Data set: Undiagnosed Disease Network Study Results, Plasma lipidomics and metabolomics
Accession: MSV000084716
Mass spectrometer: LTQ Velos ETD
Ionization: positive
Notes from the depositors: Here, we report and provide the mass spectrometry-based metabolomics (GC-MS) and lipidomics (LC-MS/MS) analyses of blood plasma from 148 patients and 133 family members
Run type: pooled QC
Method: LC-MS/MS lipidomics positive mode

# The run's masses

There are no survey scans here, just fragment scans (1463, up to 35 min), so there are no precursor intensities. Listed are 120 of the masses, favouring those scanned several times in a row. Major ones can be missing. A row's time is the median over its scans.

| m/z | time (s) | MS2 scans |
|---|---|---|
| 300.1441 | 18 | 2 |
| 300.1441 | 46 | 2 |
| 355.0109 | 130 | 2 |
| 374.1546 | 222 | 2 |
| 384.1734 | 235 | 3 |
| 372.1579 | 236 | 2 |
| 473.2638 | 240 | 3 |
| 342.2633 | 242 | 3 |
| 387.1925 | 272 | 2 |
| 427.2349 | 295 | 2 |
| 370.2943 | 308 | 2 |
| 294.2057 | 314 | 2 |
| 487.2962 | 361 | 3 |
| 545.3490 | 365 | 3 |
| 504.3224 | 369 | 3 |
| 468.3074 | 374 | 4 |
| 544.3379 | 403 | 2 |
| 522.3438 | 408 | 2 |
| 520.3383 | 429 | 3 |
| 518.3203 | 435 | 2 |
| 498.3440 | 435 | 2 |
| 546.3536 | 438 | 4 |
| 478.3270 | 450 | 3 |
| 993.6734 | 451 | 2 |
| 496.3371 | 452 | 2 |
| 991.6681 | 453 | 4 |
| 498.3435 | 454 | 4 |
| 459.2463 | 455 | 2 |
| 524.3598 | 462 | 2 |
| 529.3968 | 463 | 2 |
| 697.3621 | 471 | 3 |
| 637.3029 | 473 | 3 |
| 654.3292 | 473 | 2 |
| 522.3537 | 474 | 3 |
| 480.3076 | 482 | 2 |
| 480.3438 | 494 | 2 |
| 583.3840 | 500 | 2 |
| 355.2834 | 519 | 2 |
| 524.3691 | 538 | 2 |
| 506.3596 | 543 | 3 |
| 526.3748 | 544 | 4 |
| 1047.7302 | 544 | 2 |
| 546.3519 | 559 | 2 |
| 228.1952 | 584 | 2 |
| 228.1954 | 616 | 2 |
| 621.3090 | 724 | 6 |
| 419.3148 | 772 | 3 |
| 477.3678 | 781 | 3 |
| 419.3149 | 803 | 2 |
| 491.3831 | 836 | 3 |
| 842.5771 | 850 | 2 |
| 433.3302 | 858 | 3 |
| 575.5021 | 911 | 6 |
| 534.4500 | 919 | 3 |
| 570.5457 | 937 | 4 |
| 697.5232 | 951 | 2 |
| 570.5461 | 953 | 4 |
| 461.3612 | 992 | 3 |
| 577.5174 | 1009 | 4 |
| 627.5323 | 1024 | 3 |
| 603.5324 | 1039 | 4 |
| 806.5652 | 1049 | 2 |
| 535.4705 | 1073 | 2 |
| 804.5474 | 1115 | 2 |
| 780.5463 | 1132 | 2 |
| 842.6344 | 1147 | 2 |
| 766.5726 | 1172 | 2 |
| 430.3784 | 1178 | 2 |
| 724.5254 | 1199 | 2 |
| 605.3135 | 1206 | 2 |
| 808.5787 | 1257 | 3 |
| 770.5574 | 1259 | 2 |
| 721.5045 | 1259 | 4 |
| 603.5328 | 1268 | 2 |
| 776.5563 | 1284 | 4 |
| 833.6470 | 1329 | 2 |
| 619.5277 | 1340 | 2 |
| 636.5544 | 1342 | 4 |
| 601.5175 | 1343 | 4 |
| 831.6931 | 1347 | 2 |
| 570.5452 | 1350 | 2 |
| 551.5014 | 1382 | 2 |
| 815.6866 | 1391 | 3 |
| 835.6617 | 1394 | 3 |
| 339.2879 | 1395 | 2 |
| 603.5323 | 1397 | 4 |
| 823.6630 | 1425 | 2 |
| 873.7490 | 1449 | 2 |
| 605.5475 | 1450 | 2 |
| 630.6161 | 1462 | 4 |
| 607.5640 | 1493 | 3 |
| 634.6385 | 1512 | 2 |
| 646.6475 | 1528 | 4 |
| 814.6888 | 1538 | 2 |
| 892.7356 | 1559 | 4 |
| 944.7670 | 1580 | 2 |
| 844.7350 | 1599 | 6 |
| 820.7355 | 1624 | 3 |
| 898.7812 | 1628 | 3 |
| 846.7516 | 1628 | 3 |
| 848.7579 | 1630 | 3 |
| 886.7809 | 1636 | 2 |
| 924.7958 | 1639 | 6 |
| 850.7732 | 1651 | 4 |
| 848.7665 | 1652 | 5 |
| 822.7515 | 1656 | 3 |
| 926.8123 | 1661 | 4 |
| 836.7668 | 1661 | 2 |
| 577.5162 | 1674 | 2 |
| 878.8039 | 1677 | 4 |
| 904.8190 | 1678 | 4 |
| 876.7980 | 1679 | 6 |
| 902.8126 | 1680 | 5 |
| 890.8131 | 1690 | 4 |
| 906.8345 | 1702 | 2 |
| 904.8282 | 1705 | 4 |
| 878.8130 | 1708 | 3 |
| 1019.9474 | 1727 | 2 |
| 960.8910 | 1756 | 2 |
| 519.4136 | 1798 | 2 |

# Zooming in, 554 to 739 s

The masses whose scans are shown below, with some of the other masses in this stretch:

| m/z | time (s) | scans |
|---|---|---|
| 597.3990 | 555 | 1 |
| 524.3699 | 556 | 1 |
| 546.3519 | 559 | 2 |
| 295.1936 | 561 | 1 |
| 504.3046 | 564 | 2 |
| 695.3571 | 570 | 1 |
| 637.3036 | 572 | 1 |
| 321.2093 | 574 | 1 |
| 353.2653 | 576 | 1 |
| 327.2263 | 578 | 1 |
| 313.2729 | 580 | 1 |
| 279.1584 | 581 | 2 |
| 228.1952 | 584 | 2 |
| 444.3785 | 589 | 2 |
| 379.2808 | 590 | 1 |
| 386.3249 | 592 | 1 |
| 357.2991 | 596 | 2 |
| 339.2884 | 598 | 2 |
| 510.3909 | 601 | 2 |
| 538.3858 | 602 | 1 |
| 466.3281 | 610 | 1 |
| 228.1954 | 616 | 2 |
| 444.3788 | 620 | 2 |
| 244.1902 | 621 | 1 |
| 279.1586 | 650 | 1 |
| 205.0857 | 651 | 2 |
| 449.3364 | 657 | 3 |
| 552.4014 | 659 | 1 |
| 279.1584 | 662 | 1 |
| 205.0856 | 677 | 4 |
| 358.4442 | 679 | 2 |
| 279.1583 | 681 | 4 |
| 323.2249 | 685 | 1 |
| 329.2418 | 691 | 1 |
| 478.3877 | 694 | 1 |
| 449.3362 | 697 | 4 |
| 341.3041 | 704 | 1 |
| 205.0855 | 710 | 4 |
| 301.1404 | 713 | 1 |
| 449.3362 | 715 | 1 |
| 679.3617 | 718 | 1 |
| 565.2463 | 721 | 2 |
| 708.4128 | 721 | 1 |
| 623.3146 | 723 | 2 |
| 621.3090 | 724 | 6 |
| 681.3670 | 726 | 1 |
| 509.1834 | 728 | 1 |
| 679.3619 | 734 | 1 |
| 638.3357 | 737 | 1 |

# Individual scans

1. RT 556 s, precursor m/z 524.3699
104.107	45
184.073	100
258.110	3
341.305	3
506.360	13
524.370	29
Lipid: LPC 18:0 (C26H54NO7P, [M+H]+). Branching and the place of the chain on the backbone are not determined.
Annotated peaks: m/z 104.107 C5H14NO+; m/z 184.073 C5H15NO4P+; m/z 506.360 C26H53NO6P+; m/z 524.370 precursor

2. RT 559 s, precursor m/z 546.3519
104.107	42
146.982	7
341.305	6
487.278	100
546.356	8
Appears at about the same time as scan 1, and together they fit one molecule, C26H54NO7P, as [M+H]+ there and [M+Na]+ here. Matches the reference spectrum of LPC 18:0: C26H54NO7P, ion [M+Na]+. Compound class: lysophosphatidylcholine.
Annotated peaks: m/z 104.107 C5H14NO+; m/z 146.982 C2H5NaO4P+; m/z 341.305 C21H41O3+; m/z 487.278 C23H45NaO7P+; m/z 546.356 precursor

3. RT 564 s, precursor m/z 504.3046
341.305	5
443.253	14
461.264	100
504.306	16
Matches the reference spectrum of LPE 18:0: C23H48NO7P, ion [M+Na]+.
Annotated peaks: m/z 341.305 C21H41O3+; m/z 443.253 C21H41NaO6P+; m/z 461.264 C21H43NaO7P+; m/z 504.306 precursor

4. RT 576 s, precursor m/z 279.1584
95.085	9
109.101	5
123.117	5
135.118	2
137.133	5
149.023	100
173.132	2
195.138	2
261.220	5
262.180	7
Level 3: C16H22O4 | [M+H]+ | Dibutyl phthalate or isomer | CCCCOC(=O)c1ccccc1C(=O)OCCCC. Belongs to Benzenoids / Benzene and substituted derivatives.
Annotated peaks: m/z 95.085 C7H11+; m/z 109.101 C8H13+; m/z 123.117 C9H15+; m/z 135.118 C10H15+; m/z 137.133 C10H17+; m/z 149.023 C8H5O3+

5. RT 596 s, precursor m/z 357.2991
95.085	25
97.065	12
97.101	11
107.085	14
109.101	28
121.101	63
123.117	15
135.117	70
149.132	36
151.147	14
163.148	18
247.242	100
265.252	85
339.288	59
Ion C21H41O4+, likely [M+H]+ of C21H40O4; structure open. Likely class: Glycerolipids.
Annotated peaks: m/z 95.085 C7H11+; m/z 97.065 C6H9O+; m/z 97.101 C7H13+; m/z 107.085 C8H11+; m/z 109.101 C8H13+; m/z 121.101 C9H13+; m/z 123.117 C9H15+; m/z 135.117 C10H15+; m/z 149.132 C11H17+; m/z 151.147 C11H19+; m/z 163.148 C12H19+; m/z 247.242 C18H31+; m/z 265.252 C18H33O+; m/z 339.288 C21H39O3+

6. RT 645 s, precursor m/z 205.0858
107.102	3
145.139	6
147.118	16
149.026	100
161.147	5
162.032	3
Ion formula probably C12H13O3+. This scan alone may not settle the call. Much of the strong signal is not assigned to this ion.

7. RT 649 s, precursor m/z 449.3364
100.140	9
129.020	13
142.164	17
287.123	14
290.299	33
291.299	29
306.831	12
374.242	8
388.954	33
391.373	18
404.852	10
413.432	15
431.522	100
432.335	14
Ion formula probably C26H45N2O4+. This scan alone may not settle the call. Much of the strong signal is not assigned to this ion.

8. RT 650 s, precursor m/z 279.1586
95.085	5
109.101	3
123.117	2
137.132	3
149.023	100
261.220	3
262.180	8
[M+H]+ of C16H22O4; a weak lead is Dibutyl phthalate, CCCCOC(=O)c1ccccc1C(=O)OCCCC or something close to it. Likely class: Benzene and substituted derivatives.
Annotated peaks: m/z 95.085 C7H11+; m/z 149.023 C8H5O3+

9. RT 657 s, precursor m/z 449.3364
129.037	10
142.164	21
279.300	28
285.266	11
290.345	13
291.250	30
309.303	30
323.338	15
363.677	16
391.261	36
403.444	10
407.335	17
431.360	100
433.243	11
Ion formula probably C26H45N2O4+. This scan alone may not settle the call. Much of the strong signal is not assigned to this ion.

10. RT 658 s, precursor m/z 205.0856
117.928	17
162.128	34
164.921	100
Likely inorganic or metal-containing ion. This scan alone may not settle the call.

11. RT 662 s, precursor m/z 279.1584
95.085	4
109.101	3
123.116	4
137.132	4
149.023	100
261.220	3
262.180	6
[M+H]+ of C16H22O4; a weak lead is Dibutyl phthalate, CCCCOC(=O)c1ccccc1C(=O)OCCCC or something close to it. Likely class: Benzene and substituted derivatives.
Annotated peaks: m/z 95.085 C7H11+; m/z 149.023 C8H5O3+

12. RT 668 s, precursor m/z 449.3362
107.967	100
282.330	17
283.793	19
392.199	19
Ion formula probably C26H45N2O4+. This scan alone may not settle the call. Much of the strong signal is not assigned to this ion.

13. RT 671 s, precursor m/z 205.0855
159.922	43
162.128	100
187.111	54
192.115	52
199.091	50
Ion formula probably C12H13O3+. This scan alone may not settle the call.

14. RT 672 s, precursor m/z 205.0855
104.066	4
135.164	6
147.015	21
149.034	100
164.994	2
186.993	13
Ion formula probably C12H13O3+. This scan alone may not settle the call. Much of the strong signal is not assigned to this ion.

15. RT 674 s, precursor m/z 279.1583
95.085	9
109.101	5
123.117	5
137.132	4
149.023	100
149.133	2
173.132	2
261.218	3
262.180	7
[M+H]+ of C16H22O4; a weak lead is Dibutyl phthalate, CCCCOC(=O)c1ccccc1C(=O)OCCCC or something close to it.
Annotated peaks: m/z 95.085 C7H11+; m/z 109.101 C8H13+; m/z 123.117 C9H15+; m/z 149.023 C8H5O3+

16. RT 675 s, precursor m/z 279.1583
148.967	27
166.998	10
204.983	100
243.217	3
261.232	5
Ion formula C16H23O4+; adduct and structure open. This scan alone may not settle the call. Much of the strong signal is not assigned to this ion.

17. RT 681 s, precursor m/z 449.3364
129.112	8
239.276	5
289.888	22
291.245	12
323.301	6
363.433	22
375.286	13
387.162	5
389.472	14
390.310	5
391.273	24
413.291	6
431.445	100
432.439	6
Ion formula probably C26H45N2O4+. This scan alone may not settle the call. Much of the strong signal is not assigned to this ion.

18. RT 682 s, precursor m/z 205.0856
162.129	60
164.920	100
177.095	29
Likely inorganic or metal-containing ion. This scan alone may not settle the call.

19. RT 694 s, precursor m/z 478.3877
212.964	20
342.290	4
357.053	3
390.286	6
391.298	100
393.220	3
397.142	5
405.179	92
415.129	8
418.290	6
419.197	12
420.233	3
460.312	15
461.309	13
Ion formula probably C29H52NO4+. This scan alone may not settle the call. Much of the strong signal is not assigned to this ion.

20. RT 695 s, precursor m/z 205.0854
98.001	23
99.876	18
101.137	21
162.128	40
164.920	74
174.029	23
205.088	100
Ion formula probably C12H13O3+. This scan alone may not settle the call.

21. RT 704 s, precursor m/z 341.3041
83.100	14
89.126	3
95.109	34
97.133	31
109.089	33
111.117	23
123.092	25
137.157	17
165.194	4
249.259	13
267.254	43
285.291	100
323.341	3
Ion formula probably C21H41O3+. This scan alone may not settle the call. Much of the strong signal is not assigned to this ion.

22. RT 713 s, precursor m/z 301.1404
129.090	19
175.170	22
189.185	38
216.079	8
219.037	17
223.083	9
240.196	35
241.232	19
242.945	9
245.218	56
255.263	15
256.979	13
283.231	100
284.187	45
Ion formula C16H22NaO4+; adduct and structure open. This scan alone may not settle the call. Much of the strong signal is not assigned to this ion.

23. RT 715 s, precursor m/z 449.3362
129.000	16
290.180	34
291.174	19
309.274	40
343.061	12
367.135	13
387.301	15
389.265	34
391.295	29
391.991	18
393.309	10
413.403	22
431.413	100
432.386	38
Ion formula probably C26H45N2O4+. This scan alone may not settle the call. Much of the strong signal is not assigned to this ion.

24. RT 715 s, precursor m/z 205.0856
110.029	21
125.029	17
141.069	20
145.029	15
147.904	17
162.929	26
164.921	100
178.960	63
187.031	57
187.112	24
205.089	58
Ion formula probably C12H13O3+. This scan alone may not settle the call.

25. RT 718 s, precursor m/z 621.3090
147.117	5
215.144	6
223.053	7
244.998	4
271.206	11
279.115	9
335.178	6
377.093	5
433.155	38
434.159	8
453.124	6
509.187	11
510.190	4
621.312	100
Ion C33H51O7P2+, likely [M+H]+ of C33H50O7P2; structure open. Likely class: Benzene and substituted derivatives.
Annotated peaks: m/z 147.117 C11H15+; m/z 215.144 C15H19O+; m/z 223.053 C11H12O3P+; m/z 244.998 C5H11O7P2+; m/z 271.206 C19H27O+; m/z 377.093 C15H23O7P2+; m/z 433.155 C19H31O7P2+; m/z 453.124 C21H27O7P2+; m/z 509.187 C25H35O7P2+; m/z 621.312 precursor

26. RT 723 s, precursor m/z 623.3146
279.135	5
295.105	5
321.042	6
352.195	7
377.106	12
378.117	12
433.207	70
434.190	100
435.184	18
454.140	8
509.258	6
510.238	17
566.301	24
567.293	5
Ion formula C33H51O7P2+; adduct and structure open. What was isolated is the M+2 isotope of that ion.

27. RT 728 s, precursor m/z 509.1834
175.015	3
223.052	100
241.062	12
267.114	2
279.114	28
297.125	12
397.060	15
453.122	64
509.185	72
Likely metal adduct ion.

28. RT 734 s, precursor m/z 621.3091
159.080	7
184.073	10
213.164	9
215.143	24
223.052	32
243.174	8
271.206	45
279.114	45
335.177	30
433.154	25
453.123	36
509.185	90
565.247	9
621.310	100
Ion C33H51O7P2+, likely [M+H]+ of C33H50O7P2; structure open. Likely class: Benzene and substituted derivatives.
Annotated peaks: m/z 159.080 C11H11O+; m/z 213.164 C16H21+; m/z 215.143 C15H19O+; m/z 223.052 C11H12O3P+; m/z 243.174 C17H23O+; m/z 271.206 C19H27O+; m/z 279.114 C15H20O3P+; m/z 335.177 C19H28O3P+; m/z 433.154 C19H31O7P2+; m/z 453.123 C21H27O7P2+; m/z 509.185 C25H35O7P2+; m/z 565.247 C29H43O7P2+; m/z 621.310 precursor

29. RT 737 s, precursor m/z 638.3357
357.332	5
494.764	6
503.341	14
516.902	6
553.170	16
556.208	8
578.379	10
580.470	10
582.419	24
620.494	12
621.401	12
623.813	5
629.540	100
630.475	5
Ion formula probably C33H54NO7P2+. This ion alone may not settle the call. Much of the strong signal is not assigned to this ion.

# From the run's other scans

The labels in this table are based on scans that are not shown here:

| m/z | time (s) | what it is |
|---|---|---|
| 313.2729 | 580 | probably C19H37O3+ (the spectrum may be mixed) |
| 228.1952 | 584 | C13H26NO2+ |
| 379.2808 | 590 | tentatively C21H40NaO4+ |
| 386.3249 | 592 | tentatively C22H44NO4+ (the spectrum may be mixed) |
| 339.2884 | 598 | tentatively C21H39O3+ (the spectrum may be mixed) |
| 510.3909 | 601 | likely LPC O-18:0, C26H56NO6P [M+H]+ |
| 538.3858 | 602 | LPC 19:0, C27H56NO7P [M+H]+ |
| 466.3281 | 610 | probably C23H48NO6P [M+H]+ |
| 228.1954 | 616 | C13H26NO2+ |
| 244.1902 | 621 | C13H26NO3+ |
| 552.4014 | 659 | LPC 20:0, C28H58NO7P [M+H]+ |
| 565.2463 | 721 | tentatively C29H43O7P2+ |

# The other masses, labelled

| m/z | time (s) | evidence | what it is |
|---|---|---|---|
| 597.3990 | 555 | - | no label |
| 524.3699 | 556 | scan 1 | LPC 18:0, C26H54NO7P [M+H]+ |
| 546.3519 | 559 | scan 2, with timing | probably [M+Na]+ of the molecule that gives 524.3699 (LPC 18:0) |
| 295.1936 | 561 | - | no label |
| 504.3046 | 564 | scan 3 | putatively LPE 18:0, C23H48NO7P [M+Na]+ |
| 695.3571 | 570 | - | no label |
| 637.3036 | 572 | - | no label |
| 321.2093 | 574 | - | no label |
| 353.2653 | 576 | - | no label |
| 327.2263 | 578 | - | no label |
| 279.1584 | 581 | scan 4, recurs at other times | tentatively Dibutyl phthalate or an isomer, C16H22O4 [M+H]+, usually a lab contaminant (perhaps background, or a peak's tail) |
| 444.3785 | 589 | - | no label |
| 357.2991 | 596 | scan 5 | probably C21H40O4 [M+H]+ |
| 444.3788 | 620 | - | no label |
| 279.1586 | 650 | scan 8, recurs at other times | tentatively Dibutyl phthalate or an isomer, C16H22O4 [M+H]+, usually a lab contaminant (perhaps background, or a peak's tail) |
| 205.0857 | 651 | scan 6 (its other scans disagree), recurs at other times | tentatively C12H13O3+ (the spectrum may be mixed) (perhaps background, or a peak's tail) |
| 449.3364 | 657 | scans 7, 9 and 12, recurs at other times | tentatively C26H45N2O4+ (the spectrum may be mixed) (perhaps background, or a peak's tail) |
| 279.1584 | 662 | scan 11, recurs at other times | tentatively Dibutyl phthalate or an isomer, C16H22O4 [M+H]+, usually a lab contaminant (perhaps background, or a peak's tail) |
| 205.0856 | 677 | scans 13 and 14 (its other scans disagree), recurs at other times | tentatively C12H13O3+ (perhaps background, or a peak's tail) |
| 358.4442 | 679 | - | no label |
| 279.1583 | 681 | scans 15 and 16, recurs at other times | tentatively Dibutyl phthalate or an isomer, C16H22O4 [M+H]+, usually a lab contaminant (perhaps background, or a peak's tail) |
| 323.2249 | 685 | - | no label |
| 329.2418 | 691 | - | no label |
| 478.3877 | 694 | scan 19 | tentatively C29H52NO4+ (the spectrum may be mixed) |
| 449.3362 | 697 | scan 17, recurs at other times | tentatively C26H45N2O4+ (the spectrum may be mixed) (perhaps background, or a peak's tail) |
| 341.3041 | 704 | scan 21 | tentatively C21H41O3+ (the spectrum may be mixed) |
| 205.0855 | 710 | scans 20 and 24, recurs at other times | tentatively C12H13O3+ (perhaps background, or a peak's tail) |
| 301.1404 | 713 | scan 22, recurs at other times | probably C16H22NaO4+ (the spectrum may be mixed) (perhaps background, or a peak's tail) |
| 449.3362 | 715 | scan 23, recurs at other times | tentatively C26H45N2O4+ (the spectrum may be mixed) (perhaps background, or a peak's tail) |
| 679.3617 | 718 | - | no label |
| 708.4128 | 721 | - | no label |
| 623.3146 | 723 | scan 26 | perhaps an isotope peak of C33H51O7P2+ |
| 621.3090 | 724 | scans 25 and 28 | probably C33H50O7P2 [M+H]+ |
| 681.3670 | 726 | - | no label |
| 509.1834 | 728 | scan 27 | probably a metal adduct ion |
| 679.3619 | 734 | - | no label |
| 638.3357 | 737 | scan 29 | tentatively C33H54NO7P2+ (the spectrum may be mixed) |

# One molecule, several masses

- At 556 s, 2 masses probably come from one molecule, LPC 18:0 (C26H54NO7P): 524.3699 [M+H]+ and 546.3519 [M+Na]+.